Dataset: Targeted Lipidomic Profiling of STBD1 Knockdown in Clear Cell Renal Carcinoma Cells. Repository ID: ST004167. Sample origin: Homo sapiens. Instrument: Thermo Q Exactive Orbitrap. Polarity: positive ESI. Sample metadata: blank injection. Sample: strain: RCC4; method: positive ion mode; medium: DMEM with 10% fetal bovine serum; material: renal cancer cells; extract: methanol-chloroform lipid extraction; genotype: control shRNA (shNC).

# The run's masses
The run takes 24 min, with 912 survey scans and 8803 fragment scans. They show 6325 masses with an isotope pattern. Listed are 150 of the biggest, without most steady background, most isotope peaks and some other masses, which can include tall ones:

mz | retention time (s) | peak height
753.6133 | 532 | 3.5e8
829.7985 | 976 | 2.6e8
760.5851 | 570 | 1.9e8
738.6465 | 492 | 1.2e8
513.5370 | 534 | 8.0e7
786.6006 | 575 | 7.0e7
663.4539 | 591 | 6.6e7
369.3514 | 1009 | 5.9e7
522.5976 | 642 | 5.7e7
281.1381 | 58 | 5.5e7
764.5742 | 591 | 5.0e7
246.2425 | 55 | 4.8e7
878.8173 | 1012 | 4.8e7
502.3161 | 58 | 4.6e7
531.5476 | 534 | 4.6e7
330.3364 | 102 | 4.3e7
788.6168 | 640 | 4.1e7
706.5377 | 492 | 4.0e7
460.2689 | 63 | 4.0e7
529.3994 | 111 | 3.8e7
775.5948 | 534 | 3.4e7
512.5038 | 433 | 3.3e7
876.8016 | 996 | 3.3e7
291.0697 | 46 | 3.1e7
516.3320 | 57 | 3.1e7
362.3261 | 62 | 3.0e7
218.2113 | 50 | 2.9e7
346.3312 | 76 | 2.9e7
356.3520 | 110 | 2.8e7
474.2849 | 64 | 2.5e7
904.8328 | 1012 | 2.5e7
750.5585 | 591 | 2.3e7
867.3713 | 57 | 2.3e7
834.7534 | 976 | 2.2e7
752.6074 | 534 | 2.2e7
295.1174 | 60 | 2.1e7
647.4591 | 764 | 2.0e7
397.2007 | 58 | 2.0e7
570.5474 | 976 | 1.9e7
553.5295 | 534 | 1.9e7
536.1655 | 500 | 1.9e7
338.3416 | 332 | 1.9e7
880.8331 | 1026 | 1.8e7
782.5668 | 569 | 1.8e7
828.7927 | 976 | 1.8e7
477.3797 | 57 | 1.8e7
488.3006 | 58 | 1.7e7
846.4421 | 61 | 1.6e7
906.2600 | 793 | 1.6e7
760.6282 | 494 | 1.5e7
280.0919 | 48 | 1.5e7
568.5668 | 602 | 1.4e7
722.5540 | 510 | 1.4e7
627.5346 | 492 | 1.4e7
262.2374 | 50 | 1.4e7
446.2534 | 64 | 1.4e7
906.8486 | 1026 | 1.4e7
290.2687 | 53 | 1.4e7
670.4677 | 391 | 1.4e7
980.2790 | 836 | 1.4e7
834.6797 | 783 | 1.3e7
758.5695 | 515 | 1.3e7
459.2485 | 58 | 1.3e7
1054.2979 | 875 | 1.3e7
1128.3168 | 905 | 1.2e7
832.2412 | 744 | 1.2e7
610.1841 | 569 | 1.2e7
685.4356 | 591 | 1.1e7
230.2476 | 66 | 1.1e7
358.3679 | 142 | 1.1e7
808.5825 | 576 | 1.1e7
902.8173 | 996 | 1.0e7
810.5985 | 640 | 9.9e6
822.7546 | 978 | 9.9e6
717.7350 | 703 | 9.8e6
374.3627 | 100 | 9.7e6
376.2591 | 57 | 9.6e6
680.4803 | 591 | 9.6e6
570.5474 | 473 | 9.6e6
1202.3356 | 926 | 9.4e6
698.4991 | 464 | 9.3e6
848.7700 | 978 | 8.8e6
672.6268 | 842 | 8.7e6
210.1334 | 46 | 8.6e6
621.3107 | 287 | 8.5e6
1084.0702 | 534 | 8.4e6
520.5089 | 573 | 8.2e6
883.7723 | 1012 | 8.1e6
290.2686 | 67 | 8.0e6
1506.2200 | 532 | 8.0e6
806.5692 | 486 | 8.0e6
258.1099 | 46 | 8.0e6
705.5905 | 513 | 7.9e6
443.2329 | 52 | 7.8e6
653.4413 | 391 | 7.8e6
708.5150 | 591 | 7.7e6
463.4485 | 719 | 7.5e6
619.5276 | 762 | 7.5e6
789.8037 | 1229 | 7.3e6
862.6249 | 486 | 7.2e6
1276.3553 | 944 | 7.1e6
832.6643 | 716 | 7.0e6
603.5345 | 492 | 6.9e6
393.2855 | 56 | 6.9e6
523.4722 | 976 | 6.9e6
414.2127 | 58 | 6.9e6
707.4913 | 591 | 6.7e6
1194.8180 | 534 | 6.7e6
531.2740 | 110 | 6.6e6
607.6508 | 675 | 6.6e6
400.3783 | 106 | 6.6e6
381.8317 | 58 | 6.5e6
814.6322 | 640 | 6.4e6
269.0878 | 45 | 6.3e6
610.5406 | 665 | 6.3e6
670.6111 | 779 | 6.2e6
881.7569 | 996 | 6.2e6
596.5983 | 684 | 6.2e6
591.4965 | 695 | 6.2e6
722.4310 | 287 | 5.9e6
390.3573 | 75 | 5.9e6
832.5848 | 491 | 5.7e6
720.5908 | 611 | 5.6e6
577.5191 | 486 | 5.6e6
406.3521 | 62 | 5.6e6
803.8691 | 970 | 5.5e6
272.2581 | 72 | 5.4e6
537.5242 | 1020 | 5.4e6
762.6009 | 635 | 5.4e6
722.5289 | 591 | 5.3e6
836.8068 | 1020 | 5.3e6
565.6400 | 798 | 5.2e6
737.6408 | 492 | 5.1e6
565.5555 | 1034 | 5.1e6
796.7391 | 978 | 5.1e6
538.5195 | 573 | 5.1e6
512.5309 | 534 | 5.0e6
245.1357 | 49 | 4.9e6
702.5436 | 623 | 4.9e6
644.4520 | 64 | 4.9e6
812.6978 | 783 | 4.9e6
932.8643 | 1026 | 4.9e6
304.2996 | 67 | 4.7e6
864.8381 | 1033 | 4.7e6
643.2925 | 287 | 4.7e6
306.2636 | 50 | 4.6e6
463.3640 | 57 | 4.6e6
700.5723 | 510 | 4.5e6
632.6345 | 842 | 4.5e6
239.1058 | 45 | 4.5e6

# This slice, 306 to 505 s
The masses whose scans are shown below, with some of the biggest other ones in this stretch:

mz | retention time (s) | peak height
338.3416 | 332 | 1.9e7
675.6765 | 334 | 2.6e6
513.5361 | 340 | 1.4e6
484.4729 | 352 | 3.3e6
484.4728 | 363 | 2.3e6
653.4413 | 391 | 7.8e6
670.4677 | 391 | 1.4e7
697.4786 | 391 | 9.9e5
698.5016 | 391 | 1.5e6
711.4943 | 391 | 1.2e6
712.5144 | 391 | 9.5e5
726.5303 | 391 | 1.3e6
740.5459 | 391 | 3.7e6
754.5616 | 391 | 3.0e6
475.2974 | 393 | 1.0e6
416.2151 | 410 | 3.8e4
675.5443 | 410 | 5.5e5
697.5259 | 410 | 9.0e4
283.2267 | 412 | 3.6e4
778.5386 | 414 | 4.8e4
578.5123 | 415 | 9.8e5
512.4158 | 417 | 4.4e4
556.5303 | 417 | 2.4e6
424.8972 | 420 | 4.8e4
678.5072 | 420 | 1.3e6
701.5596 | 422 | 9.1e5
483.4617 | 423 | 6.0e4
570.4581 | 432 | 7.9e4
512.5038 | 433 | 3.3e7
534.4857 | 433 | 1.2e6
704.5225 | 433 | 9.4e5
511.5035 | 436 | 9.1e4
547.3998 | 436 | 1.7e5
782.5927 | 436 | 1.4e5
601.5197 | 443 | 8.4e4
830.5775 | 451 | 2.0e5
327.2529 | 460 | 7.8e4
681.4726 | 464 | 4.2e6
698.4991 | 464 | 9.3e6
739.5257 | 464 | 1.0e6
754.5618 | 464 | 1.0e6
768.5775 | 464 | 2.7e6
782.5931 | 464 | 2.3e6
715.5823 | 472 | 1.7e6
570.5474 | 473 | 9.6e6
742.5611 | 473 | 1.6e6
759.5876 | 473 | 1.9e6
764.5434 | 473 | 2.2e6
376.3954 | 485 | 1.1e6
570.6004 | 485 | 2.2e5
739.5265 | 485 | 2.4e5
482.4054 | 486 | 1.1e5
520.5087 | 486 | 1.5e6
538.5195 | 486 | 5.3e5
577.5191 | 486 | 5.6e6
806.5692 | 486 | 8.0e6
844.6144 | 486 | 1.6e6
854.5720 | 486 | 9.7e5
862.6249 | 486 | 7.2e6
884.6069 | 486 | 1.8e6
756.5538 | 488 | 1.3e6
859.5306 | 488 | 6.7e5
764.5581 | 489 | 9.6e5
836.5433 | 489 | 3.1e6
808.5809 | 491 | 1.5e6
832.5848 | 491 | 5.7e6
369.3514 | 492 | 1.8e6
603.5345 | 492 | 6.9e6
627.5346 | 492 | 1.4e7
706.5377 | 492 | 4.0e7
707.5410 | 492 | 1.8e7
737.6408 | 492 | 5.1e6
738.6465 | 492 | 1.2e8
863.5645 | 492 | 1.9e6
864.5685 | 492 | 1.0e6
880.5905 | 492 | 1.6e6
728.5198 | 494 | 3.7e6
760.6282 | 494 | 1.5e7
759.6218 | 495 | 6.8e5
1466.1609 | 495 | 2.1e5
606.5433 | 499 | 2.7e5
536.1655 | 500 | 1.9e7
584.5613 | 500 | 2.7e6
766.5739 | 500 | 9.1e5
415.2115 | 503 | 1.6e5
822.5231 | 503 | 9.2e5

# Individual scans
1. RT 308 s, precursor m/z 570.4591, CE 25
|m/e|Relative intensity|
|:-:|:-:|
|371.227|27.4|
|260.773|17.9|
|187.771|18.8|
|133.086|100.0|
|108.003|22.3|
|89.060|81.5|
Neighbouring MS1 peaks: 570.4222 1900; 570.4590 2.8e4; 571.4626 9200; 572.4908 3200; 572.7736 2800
Likely formula C29H60O9 ([M+NH4]+, ion C29H64NO9+). Confidence 0.92. Likely class: Organooxygen compounds.
Assigned peaks: 133.086: C6H13O3+ | 89.060: C4H9O2+
Possible structures for C29H60O9 [M+NH4]+ (probability): CCCCCCCCCCCC(C)OCCOCCOCCOCCOCCOCCOCCOCCO, p=0.26 | CCCCCCCCCCCCCOCCOCCOCCOCCOCCOCCOCCOCCO, p=0.14 | CCCCCCCCCCC(CC)OCCOCCOCCOCCOCCOCCOCCOCCO (in silico), p=0.04 | CCCCCCC(CCCCCC)OCCOCCOCCOCCOCCOCCOCCOCCO (in silico), p=0.03 | none of these, p=0.53

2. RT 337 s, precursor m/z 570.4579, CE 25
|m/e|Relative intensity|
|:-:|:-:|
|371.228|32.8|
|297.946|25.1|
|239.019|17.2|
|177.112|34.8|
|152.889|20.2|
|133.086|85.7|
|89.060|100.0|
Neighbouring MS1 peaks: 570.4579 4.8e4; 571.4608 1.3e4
Likely formula C29H60O9 ([M+NH4]+, ion C29H64NO9+). Confidence 0.93. Likely class: Organooxygen compounds.
Assigned peaks: 133.086: C6H13O3+ | 89.060: C4H9O2+
Possible structures for C29H60O9 [M+NH4]+ (probability): CCCCCCCCCCCC(C)OCCOCCOCCOCCOCCOCCOCCOCCO, p=0.26 | CCCCCCCCCCCCCOCCOCCOCCOCCOCCOCCOCCOCCO, p=0.14 | CCCCCCCCCCC(CC)OCCOCCOCCOCCOCCOCCOCCOCCO (in silico), p=0.04 | CCCCCCC(CCCCCC)OCCOCCOCCOCCOCCOCCOCCOCCO (in silico), p=0.03 | none of these, p=0.53

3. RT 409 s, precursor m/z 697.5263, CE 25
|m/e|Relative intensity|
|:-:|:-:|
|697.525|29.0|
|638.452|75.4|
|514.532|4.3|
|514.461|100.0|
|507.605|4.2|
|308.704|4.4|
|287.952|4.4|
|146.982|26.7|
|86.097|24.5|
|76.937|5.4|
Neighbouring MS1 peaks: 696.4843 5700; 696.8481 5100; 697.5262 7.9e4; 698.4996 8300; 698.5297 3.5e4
Lipid SM 32:1;O2 (C37H75N2O6P, [M+Na]+); chains and positions are not fixed. Confidence 0.95.
Assigned peaks: 697.525: C37H75N2NaO6P+ (precursor) | 514.461: C32H61NNaO2+ (C5H14NO4P lost) | 146.982: C2H5NaO4P+ | 86.097: C5H12N+

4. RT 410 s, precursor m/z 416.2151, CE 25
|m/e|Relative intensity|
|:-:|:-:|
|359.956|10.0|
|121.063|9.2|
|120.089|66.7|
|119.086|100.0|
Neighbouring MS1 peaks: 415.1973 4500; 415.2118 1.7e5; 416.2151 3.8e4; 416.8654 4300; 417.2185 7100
Ion formula C24H31O6+; adduct and structure open. The selected precursor is its M+1 isotope peak. Confidence 0.94.

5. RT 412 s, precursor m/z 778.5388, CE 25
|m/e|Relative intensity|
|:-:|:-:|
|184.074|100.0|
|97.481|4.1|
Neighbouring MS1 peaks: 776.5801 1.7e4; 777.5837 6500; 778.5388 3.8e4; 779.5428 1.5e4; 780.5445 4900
Ion formula C44H77NO8P+; adduct and structure open. Confidence 0.95. Likely class: Glycerophospholipids.
Assigned peaks: 184.074: C5H15NO4P+

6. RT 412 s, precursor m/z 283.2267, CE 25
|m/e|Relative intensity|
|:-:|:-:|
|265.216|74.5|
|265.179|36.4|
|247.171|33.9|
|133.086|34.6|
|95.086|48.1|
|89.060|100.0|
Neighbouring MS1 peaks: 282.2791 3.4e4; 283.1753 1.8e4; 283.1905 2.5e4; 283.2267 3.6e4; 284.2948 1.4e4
Likely formula C17H30O3 ([M+H]+, ion C17H31O3+). Confidence 0.70. The spectrum may be mixed.
Assigned peaks: 95.086: C7H11+ (C10H20O3 lost)

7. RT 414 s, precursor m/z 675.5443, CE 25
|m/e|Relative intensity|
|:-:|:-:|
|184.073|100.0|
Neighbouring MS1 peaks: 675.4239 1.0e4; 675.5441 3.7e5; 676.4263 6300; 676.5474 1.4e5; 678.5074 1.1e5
Appears at about the same time as scan 3, and the two masses fit one molecule, C37H75N2O6P, as [M+Na]+ there and [M+H]+ here. The ion is then C37H76N2O6P+.
Assigned peaks: 184.073: C5H15NO4P+

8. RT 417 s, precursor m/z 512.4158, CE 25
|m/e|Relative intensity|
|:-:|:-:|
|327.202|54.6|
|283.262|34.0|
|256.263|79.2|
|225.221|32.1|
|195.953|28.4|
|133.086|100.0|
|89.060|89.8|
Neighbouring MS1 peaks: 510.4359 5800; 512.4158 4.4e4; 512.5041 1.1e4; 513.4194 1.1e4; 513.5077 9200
Ion formula probably C26H58NO8+. The call may need more than this one scan.

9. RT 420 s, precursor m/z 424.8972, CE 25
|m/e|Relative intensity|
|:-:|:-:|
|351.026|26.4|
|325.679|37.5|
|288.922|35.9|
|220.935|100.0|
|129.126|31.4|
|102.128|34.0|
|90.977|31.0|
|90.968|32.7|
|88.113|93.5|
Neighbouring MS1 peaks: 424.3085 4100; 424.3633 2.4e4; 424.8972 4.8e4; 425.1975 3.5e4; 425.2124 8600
Reads as inorganic or metal-containing ion. Confidence 0.80.

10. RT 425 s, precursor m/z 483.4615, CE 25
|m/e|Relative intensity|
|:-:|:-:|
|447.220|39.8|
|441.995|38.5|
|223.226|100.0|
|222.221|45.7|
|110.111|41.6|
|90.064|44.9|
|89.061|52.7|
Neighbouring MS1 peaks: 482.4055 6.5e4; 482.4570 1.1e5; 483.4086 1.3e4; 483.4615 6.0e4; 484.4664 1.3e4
Ion formula C30H60NO3+; adduct and structure open. The selected precursor is its M+1 isotope peak.

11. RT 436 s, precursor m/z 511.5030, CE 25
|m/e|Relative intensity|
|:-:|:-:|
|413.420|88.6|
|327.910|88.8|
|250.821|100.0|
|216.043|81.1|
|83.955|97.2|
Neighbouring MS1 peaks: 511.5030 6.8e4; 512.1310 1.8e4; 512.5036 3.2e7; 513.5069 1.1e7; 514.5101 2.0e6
Reads as inorganic or metal-containing ion. Confidence 0.65.

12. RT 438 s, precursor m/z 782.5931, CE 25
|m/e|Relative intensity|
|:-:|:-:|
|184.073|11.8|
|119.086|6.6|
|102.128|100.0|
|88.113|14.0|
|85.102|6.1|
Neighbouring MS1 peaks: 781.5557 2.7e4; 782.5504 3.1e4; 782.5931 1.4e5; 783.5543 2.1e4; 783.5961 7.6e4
Small ions: 119.086 C9H11+, 102.128 C6H16N+, 88.113 C5H14N+, 85.102 C6H13+. Formula: undetermined. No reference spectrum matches.

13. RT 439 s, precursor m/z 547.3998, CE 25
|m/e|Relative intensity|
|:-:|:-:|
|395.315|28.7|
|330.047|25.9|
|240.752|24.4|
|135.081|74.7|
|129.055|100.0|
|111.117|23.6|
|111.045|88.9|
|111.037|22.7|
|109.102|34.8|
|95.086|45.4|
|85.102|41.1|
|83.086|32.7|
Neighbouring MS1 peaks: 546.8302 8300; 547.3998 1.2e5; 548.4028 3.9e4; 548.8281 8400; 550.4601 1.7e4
Ion formula C33H55O6+; adduct and structure open. A better scan would help confirm this. Confidence 0.92.
Assigned peaks: 135.081: C9H11O+ | 129.055: C6H9O3+ | 111.117: C8H15+ | 111.045: C6H7O2+ | 109.102: C8H13+ | 95.086: C7H11+ | 85.102: C6H13+ | 83.086: C6H11+

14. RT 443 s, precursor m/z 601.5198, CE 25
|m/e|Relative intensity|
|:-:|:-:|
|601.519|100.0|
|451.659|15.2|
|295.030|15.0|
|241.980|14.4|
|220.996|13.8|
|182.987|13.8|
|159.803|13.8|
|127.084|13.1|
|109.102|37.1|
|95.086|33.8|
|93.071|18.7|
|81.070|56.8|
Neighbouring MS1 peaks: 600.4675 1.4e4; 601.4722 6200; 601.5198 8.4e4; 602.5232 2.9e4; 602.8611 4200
Ion formula probably C39H69O4+. A better scan would help confirm this. Confidence 0.79.
Assigned peaks: 601.519: C39H69O4+ (precursor) | 109.102: C8H13+ | 95.086: C7H11+ | 93.071: C7H9+ | 81.070: C6H9+

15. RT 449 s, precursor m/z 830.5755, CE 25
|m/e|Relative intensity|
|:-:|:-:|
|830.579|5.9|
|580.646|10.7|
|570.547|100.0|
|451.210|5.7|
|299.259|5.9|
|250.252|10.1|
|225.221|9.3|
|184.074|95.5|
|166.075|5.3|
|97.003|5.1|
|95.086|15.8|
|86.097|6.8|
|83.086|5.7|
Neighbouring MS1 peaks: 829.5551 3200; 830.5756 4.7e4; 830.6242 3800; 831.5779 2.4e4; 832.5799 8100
Small ions: 95.086 C7H11+, 86.097 C5H12N+, 83.086 C6H11+. Formula: undetermined. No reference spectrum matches.

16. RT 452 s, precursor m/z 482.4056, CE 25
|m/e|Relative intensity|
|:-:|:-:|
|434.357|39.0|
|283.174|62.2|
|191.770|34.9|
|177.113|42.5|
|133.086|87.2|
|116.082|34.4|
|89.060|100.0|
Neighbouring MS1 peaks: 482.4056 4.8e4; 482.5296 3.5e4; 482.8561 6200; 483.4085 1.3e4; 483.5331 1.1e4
Likely formula C25H52O7 ([M+NH4]+, ion C25H56NO7+). Confidence 0.92. Likely class: Organooxygen compounds. A better scan would help confirm this.

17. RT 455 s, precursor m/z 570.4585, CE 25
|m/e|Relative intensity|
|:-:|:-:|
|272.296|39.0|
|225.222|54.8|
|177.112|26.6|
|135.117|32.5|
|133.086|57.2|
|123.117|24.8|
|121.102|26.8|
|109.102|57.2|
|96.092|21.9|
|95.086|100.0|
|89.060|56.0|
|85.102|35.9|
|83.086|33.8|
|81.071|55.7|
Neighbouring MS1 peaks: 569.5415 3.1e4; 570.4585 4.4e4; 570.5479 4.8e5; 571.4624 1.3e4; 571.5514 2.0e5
Ion formula probably C29H64NO9+. A better scan would help confirm this. Confidence 0.70. The spectrum may be mixed.
Assigned peaks: 272.296: C17H38NO+ | 225.222: C15H29O+ | 177.112: C8H17O4+ | 135.117: C10H15+ | 133.086: C6H13O3+ | 123.117: C9H15+ | 121.102: C9H13+ | 109.102: C8H13+ | 95.086: C7H11+ | 89.060: C4H9O2+ | 85.102: C6H13+ | 83.086: C6H11+ | 81.071: C6H9+

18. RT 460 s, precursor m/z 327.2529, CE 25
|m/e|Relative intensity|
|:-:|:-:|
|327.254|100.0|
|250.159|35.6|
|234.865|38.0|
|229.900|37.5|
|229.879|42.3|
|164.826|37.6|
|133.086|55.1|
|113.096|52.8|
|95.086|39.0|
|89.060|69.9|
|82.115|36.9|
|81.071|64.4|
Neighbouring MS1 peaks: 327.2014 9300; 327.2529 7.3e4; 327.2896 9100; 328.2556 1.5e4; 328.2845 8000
Ion formula probably C19H35O4+. Confidence 0.81.
Assigned peaks: 327.254: C19H35O4+ (precursor) | 113.096: C7H13O+ | 95.086: C7H11+ | 81.071: C6H9+
Possible structures for C19H34O4 [M+H]+ (probability): 1,2-dihydroxyheptadec-16-yn-4-yl acetate, C#CCCCCCCCCCCCC(CC(O)CO)OC(C)=O, p=0.09 | Avocadyne Acetate, C#CCCCCCCCCCCCC(O)CC(O)COC(C)=O, p=0.04 | Avocadyne 2-acetate, C#CCCCCCCCCCCCC(O)CC(CO)OC(C)=O, p=0.03 | none of these, p=0.84

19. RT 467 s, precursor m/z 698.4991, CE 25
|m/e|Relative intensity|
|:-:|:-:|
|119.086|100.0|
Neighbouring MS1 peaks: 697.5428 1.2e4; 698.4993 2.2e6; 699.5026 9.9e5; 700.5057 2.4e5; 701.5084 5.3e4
Likely formula C42H64O7 ([M+NH4]+, ion C42H68NO7+). Confidence 0.71.
Assigned peaks: 119.086: C9H11+
Possible structures for C42H64O7 [M+NH4]+ (probability): CCCCCCCCCCCCCCCCCC(=O)OCC(O)C1OC(c2ccc(C)c(C)c2)OC2COC(c3ccc(C)c(C)c3)OC21, p=0.33 | none of these, p=0.67

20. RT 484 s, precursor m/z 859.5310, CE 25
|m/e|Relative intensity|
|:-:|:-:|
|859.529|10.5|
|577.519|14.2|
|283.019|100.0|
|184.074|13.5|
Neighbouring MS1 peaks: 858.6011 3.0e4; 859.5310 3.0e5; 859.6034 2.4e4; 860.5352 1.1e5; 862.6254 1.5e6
Ion formula probably C43H81NaO13P+.

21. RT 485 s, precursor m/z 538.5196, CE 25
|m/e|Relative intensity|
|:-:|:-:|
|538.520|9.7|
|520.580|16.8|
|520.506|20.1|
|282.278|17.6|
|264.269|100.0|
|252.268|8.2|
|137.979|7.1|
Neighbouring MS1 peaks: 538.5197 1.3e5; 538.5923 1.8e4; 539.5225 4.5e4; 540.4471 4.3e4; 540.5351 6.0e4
Tentatively the lipid Cer 34:1;O2 (C34H67NO3, [M+H]+). Another ion of the same compound would help confirm this. Confidence 0.66.
Assigned peaks: 538.520: C34H68NO3+ (precursor) | 264.269: C18H34N+

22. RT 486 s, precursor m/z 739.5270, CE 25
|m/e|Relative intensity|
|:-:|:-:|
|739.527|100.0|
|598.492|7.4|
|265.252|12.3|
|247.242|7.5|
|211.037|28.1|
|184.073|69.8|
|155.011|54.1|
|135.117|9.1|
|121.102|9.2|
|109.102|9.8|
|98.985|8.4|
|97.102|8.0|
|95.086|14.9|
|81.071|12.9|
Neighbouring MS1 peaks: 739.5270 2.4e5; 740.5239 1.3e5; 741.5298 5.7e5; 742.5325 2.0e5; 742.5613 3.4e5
Small ions: 135.117 C10H15+, 121.102 C9H13+, 109.102 C8H13+, 97.102 C7H13+, 95.086 C7H11+, 81.071 C6H9+. Formula: undetermined. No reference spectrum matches.

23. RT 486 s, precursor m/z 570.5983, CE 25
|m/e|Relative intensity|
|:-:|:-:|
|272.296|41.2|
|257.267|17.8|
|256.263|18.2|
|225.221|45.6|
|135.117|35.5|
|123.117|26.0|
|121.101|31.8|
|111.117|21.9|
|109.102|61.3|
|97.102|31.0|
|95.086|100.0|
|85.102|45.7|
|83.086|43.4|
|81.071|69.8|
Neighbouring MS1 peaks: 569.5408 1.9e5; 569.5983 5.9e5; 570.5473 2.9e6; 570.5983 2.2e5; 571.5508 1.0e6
Candidate ion formulas, none certain: C40H76N+, score 0.65. Assuming C40H76N+: assigned ions: 135.117 C10H15+, 123.117 C9H15+, 121.101 C9H13+, 111.117 C8H15+, 109.102 C8H13+, 97.102 C7H13+, 95.086 C7H11+, 85.102 C6H13+, 83.086 C6H11+, 81.071 C6H9+. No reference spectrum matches. The spectrum may be mixed.

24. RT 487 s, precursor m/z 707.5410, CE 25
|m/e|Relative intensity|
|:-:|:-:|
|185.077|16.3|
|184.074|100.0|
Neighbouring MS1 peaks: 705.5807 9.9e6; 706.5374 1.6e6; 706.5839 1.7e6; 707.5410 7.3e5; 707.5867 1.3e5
Probably PC 30:0, C38H76NO8P, as [M+H]+. The selected precursor is its M+1 isotope peak. Confidence 0.90.

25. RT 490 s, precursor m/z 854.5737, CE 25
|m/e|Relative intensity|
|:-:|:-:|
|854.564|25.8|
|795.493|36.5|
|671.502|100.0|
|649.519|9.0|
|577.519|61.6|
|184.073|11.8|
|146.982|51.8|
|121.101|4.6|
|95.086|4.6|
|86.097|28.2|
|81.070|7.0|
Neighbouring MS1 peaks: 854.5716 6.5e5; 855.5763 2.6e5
Ion formula probably C43H85NO13P+. Another ion of the same compound would help confirm this.

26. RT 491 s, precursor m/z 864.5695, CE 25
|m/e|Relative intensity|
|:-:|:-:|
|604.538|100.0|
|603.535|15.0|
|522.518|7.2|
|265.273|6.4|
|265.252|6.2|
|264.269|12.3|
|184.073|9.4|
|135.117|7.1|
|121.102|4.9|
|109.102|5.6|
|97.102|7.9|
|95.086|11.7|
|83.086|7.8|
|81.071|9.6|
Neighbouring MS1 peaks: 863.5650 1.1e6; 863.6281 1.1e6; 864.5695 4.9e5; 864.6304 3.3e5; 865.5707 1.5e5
Probably PI 36:2, C45H83O13P, as [M+H]+. The selected precursor is its M+1 isotope peak. Confidence 0.83.

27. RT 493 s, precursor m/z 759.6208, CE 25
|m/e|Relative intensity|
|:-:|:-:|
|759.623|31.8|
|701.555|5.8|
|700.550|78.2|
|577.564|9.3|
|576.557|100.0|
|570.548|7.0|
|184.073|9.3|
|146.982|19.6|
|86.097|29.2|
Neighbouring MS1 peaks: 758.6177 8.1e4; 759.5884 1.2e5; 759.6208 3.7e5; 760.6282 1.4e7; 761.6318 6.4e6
Precursor loses C3H9N to 700.550. Small ions: 86.097 C5H12N+. Formula: undetermined. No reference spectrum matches.

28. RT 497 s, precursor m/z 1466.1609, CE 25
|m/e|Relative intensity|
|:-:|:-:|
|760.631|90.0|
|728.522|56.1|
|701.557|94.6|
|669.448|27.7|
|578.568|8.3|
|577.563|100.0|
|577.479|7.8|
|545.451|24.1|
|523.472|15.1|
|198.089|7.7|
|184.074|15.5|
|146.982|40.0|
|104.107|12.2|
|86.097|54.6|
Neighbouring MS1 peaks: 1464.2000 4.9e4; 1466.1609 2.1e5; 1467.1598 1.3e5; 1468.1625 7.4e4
Small ions: 104.107 C5H14NO+, 86.097 C5H12N+. Formula: undetermined. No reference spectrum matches.

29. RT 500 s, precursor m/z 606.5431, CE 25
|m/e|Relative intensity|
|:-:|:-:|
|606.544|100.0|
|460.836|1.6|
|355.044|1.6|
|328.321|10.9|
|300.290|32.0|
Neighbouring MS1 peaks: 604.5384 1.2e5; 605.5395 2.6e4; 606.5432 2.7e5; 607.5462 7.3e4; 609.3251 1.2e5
Ion formula probably C36H73NNaO4+.

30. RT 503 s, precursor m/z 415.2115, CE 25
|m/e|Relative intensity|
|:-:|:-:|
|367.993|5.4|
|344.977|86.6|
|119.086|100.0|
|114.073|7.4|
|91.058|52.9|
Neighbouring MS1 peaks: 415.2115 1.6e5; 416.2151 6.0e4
Ion formula probably C24H31O6+.

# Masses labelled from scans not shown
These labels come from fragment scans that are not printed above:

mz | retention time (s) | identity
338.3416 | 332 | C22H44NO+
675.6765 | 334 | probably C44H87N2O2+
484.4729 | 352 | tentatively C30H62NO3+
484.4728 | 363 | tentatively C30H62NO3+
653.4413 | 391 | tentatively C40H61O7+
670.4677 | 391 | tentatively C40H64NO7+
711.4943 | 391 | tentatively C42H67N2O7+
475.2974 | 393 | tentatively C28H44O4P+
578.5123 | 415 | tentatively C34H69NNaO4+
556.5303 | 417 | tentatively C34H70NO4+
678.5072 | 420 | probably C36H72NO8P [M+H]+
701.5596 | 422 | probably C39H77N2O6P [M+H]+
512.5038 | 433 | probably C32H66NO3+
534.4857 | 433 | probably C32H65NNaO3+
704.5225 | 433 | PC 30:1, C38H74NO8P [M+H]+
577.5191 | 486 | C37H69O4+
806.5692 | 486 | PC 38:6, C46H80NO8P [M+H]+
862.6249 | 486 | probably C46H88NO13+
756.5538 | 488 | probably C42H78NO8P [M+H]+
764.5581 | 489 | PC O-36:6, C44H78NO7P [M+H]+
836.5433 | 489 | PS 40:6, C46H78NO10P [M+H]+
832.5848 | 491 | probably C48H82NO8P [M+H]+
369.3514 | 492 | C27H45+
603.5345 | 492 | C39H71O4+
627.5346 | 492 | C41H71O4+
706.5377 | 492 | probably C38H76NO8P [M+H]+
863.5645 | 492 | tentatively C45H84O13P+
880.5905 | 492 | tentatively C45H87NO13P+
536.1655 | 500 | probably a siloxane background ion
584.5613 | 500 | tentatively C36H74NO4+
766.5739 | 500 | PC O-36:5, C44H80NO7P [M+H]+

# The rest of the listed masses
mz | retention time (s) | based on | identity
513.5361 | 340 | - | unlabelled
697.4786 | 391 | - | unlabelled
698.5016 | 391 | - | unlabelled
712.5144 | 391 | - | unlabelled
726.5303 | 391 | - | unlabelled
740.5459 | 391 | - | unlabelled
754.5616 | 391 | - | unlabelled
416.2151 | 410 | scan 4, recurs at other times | perhaps an isotope peak of C24H31O6+ (perhaps background, or a peak's tail)
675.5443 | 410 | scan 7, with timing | probably [M+H]+ of the molecule that gives 697.5259 (SM 32:1;O2)
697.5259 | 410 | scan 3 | SM 32:1;O2, C37H75N2O6P [M+Na]+
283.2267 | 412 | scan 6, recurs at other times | probably C17H30O3 [M+H]+ (the spectrum may be mixed) (perhaps background, or a peak's tail)
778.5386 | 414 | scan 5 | C44H77NO8P+
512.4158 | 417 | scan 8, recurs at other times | tentatively C26H58NO8+ (perhaps background, or a peak's tail)
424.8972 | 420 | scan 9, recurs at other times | probably an inorganic or metal-containing ion (perhaps background, or a peak's tail)
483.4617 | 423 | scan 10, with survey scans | probably an isotope peak of 482.4571
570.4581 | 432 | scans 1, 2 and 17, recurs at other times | probably C29H60O9 [M+NH4]+ (perhaps background, or a peak's tail)
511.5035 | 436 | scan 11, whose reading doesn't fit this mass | unlabelled
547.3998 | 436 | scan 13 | probably C33H55O6+
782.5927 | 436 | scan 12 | unlabelled
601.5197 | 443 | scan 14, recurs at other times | tentatively C39H69O4+ (perhaps background, or a peak's tail)
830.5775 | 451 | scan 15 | unlabelled
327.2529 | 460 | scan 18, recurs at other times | tentatively C19H35O4+ (perhaps background, or a peak's tail)
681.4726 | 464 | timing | probably [M+H]+ of the molecule that gives 698.4991 (C42H64O7)
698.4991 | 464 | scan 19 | probably C42H64O7 [M+NH4]+
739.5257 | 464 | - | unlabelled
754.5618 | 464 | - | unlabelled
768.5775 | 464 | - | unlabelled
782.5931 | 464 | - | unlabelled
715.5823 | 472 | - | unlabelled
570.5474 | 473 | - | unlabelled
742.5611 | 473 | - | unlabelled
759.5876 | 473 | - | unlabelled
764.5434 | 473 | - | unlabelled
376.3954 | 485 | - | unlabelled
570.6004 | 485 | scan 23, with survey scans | probably an isotope peak of 569.5983
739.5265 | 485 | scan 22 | unlabelled
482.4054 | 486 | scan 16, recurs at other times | probably C25H52O7 [M+NH4]+ (perhaps background, or a peak's tail)
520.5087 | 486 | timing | probably [M+H-H2O]+ of the molecule that gives 538.5195 (tentatively Cer 34:1;O2)
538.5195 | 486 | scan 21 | tentatively Cer 34:1;O2, C34H67NO3 [M+H]+
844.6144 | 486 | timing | probably [M+H-H2O]+ of the molecule that gives 862.6249 (C46H87NO13)
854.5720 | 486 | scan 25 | tentatively C43H85NO13P+
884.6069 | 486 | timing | probably [M+Na]+ of the molecule that gives 862.6249 (C46H87NO13)
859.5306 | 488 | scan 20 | tentatively C43H81NaO13P+
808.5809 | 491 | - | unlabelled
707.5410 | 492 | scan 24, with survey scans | probably an isotope peak of 706.5377
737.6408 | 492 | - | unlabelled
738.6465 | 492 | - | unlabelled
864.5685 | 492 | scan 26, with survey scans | probably an isotope peak of 863.5645
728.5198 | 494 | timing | probably [M+Na]+ of the molecule that gives 706.5377 (C38H76NO8P)
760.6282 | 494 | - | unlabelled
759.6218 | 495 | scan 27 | unlabelled
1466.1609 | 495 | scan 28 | unlabelled
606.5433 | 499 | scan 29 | tentatively C36H73NNaO4+
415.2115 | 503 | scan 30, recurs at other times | tentatively C24H31O6+ (perhaps background, or a peak's tail)
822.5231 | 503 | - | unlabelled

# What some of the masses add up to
- At 410 s, 2 masses probably come from one molecule, SM 32:1;O2 (C37H75N2O6P): 697.5259 [M+Na]+ and 675.5443 [M+H]+.
- At 464 s, 2 masses probably come from one molecule, C42H64O7: 698.4991 [M+NH4]+ and 681.4726 [M+H]+.
- At 486 s, 2 masses probably come from one molecule, tentatively Cer 34:1;O2 (C34H67NO3): 538.5195 [M+H]+ and 520.5087 [M+H-H2O]+.
- At 486 s, 3 masses probably come from one molecule, C46H87NO13: 862.6249 [M+H]+, 884.6069 [M+Na]+ and 844.6144 [M+H-H2O]+.
- At 492 s, 2 masses probably come from one molecule, C38H76NO8P: 706.5377 [M+H]+ and 728.5198 [M+Na]+.